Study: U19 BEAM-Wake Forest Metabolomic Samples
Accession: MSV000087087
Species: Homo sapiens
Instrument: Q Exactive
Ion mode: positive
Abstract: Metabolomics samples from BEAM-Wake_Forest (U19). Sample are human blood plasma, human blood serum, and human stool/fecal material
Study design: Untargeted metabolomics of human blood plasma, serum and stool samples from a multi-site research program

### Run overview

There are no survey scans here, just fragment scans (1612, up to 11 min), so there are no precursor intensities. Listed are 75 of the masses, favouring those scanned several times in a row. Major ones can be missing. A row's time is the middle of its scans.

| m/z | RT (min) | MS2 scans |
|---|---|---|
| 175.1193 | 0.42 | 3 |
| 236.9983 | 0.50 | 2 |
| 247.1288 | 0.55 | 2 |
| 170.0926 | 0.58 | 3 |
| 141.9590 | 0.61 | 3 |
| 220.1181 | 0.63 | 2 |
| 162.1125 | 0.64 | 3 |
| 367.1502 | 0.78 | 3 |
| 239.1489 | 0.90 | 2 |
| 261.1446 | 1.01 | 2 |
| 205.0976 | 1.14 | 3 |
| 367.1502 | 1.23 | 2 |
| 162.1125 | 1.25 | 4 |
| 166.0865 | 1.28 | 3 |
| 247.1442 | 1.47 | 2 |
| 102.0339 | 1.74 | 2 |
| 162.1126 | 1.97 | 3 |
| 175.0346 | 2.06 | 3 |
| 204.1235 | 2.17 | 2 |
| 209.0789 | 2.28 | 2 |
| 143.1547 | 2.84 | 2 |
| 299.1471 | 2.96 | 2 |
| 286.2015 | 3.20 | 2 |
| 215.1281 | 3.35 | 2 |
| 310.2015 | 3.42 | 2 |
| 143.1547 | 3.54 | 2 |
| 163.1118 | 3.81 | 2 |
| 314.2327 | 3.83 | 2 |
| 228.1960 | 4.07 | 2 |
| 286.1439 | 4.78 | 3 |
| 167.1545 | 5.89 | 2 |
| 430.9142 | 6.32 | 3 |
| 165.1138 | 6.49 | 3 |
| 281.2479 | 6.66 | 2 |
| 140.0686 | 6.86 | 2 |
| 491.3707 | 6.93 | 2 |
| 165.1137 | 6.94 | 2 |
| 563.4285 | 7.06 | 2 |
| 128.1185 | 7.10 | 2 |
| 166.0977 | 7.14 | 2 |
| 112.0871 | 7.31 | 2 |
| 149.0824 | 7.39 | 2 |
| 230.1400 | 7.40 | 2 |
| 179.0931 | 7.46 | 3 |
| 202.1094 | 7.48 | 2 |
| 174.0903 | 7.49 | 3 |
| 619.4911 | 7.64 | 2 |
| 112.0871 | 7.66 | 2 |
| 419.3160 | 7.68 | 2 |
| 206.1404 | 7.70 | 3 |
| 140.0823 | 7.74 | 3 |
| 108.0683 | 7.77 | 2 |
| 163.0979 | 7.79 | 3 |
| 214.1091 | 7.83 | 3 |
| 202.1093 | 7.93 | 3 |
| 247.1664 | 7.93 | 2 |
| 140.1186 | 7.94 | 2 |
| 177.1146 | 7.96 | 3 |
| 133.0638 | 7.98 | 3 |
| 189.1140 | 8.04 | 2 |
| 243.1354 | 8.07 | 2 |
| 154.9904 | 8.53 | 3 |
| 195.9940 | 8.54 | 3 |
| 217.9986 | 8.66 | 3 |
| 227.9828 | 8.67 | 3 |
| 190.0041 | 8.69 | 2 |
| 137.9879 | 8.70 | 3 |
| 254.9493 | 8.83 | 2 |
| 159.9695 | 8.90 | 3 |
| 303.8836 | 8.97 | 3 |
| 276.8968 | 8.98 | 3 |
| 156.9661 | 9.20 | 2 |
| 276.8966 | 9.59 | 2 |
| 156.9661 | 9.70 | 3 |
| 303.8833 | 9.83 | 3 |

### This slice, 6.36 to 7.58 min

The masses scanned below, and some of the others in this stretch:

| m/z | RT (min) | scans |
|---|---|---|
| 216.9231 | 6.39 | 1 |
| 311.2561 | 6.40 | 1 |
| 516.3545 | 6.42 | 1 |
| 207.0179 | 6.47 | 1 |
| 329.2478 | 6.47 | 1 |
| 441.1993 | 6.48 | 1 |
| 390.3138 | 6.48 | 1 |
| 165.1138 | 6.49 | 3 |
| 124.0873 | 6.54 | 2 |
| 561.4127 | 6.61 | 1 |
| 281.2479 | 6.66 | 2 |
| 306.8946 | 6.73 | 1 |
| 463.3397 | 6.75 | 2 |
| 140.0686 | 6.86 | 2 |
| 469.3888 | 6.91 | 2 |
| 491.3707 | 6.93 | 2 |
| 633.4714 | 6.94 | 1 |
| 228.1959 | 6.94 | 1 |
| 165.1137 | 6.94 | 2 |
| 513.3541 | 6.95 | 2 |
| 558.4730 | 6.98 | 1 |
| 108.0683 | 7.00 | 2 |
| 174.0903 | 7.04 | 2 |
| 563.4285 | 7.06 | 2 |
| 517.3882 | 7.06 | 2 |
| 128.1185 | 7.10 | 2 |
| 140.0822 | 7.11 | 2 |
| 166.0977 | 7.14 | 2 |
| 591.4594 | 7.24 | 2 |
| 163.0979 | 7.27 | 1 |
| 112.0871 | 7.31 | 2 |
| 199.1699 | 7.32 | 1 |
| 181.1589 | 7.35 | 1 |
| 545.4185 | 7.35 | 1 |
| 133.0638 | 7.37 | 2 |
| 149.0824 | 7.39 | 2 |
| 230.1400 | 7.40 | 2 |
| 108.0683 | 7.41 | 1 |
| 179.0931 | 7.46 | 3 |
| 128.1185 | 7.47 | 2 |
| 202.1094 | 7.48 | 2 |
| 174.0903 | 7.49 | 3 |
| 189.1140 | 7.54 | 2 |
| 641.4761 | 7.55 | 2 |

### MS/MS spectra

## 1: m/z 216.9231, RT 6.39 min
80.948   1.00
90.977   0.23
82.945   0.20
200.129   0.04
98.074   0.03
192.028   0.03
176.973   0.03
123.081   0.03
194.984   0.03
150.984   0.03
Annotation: Likely salt cluster ion: C2O2ClF3Na3+. Estimated probability 0.97.

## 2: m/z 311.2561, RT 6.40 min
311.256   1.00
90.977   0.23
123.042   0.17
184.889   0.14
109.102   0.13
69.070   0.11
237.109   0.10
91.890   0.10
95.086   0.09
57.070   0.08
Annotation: Composition C17H36NaO3+; not identified further. Another ion of the same compound would help confirm this.

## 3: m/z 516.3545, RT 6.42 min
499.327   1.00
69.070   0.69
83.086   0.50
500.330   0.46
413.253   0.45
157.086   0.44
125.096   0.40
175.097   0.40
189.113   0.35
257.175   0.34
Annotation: Best ion formula, uncertain: C27H50NO8+. Estimated probability 0.56.

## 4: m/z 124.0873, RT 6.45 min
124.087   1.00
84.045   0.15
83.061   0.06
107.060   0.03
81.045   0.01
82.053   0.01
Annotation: Precursor loses NH3 to 107.060. Composition C6H10N3+; not identified further.

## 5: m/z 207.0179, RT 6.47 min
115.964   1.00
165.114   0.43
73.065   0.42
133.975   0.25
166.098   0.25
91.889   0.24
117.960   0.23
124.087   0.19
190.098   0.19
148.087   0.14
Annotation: Reads as inorganic or metal-containing ion. This scan alone may not settle the call. Estimated probability 0.78.

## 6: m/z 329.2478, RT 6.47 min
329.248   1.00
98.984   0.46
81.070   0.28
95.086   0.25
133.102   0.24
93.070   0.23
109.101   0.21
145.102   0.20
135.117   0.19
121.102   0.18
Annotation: Fragment formulas: 133.102 C10H13+, 95.086 C7H11+, 93.070 C7H9+, 81.070 C6H9+. Composition C22H33O2+; not identified further. Estimated probability 1.00.

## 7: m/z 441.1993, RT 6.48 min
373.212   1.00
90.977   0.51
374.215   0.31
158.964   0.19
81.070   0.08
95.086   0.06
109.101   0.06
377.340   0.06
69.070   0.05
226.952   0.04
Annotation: Low-mass fragments fit 109.101 C8H13+, 95.086 C7H11+, 81.070 C6H9+. No formula scored well. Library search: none.

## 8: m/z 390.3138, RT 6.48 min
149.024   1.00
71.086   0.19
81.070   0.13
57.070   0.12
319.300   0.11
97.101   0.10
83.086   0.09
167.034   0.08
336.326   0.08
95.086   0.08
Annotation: Low-mass fragments fit 97.101 C7H13+, 83.086 C6H11+, 81.070 C6H9+, 71.086 C5H11+, 57.070 C4H9+. No formula scored well. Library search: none.

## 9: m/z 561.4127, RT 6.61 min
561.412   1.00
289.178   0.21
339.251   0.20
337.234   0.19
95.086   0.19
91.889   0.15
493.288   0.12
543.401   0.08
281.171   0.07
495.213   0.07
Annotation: Best ion formula, uncertain: C32H58NaO6+. Another ion of the same compound would help confirm this.

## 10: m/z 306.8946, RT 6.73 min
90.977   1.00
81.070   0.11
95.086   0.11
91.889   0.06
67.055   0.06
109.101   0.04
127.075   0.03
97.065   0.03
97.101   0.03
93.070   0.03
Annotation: Low-mass fragments fit 95.086 C7H11+, 81.070 C6H9+, 67.055 C5H7+. No formula scored well. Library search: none.

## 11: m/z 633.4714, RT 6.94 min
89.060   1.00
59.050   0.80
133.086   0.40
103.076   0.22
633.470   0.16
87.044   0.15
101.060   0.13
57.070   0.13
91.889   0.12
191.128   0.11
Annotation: Low-mass fragments fit 133.086 C6H13O3+, 103.076 C5H11O2+, 89.060 C4H9O2+, 87.044 C4H7O2+, 59.050 C3H7O+. Commonly read as 133.086 (polyethylene glycol unit), 89.060 (polyethylene glycol unit), though other structures fit. No formula scored well. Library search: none.

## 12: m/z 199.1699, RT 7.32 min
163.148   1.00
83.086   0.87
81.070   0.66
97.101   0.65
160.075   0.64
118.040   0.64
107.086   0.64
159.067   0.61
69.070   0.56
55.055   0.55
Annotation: Precursor loses 2 H2O to 163.148. [M+H]+ of C12H22O2; probably 5-Dodecanolide, CCCCCCCC1CCCC(=O)O1 or a near isomer. Estimated probability 0.70.
Possible structures (probability): 5-Dodecanolide, CCCCCCCC1CCCC(=O)O1 as [M+H]+ 37%; gamma-Dodecalactone, CCCCCCCCC1CCC(=O)O1 as [M+H]+ 13%; 7-Hexyloxepan-2-one, CCCCCCC1CCCCC(=O)O1 as [M+H]+ 8%; hydroxydodecanoate, CC(O)CCCCCCCCCC(=O)O as [M+H-H2O]+ 3%; not listed 39%

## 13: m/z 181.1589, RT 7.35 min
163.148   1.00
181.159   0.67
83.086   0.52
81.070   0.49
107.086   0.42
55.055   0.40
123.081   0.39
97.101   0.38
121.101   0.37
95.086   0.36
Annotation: Appears at about the same time as scan 12, and the two masses fit one molecule, C12H22O2, as [M+H]+ there and [M+H-H2O]+ here. So this ion is probably C12H21O+.

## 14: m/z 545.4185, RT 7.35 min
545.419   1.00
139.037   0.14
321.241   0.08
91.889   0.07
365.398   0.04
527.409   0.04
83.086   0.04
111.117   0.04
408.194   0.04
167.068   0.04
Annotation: Precursor loses H2O to 527.409. Low-mass fragments fit 111.117 C8H15+, 83.086 C6H11+. No formula scored well. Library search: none.

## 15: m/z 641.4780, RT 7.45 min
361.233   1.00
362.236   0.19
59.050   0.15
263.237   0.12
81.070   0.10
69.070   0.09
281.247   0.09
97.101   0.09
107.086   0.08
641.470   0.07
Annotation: Low-mass fragments fit 107.086 C8H11+, 97.101 C7H13+, 81.070 C6H9+, 69.070 C5H9+, 59.050 C3H7O+. No formula scored well. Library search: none.

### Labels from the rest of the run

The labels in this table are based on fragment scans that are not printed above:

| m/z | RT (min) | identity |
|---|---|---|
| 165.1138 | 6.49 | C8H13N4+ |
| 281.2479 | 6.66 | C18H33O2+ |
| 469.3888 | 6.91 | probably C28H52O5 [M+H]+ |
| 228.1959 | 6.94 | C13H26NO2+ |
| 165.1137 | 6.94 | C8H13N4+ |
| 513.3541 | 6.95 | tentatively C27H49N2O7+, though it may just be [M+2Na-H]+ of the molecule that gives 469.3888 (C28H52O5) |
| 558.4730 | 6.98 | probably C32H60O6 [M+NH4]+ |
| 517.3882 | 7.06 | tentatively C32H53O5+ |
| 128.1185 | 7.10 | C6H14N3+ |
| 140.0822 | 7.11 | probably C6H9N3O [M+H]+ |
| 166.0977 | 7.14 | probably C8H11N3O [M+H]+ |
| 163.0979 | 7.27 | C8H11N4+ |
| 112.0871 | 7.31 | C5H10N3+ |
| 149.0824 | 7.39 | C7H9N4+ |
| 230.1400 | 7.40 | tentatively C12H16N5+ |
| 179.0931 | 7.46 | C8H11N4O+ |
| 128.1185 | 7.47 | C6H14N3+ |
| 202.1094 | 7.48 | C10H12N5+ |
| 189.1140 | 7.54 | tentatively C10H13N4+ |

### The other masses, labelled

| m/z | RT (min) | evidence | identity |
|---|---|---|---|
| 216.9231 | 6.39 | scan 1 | probably a salt cluster ion |
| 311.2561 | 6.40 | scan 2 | probably C17H36NaO3+ |
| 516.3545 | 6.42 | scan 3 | tentatively C27H50NO8+ |
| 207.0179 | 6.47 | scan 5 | probably an inorganic or metal-containing ion |
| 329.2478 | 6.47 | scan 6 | C22H33O2+ |
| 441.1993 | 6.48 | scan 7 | unlabelled |
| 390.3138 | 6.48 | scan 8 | unlabelled |
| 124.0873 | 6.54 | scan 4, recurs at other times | probably C6H10N3+ (perhaps background, or a peak's tail) |
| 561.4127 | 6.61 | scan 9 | tentatively C32H58NaO6+ |
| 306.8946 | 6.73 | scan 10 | unlabelled |
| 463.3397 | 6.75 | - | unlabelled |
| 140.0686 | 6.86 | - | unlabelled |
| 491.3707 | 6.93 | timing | probably [M+Na]+ of the molecule that gives 469.3888 (C28H52O5) |
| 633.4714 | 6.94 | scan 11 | unlabelled |
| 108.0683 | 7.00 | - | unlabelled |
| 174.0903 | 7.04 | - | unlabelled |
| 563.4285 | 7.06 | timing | probably [M+Na]+ of the molecule that gives 558.4730 (C32H60O6) |
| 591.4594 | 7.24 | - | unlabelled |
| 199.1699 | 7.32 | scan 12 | likely 5-Dodecanolide or an isomer, C12H22O2 [M+H]+ |
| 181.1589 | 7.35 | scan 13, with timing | probably [M+H-H2O]+ of the molecule that gives 199.1699 (likely 5-Dodecanolide or an isomer) |
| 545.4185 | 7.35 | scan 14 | unlabelled |
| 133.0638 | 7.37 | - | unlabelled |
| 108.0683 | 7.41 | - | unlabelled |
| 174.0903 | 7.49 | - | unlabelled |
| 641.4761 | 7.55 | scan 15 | unlabelled |

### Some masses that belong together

- At 6.91 min, 2 masses probably come from one molecule, C28H52O5: 469.3888 [M+H]+ and 491.3707 [M+Na]+.
- At 6.98 min, 2 masses probably come from one molecule, C32H60O6: 558.4730 [M+NH4]+ and 563.4285 [M+Na]+.
- At 7.32 min, 2 masses probably come from one molecule, likely 5-Dodecanolide or an isomer (C12H22O2): 199.1699 [M+H]+ and 181.1589 [M+H-H2O]+.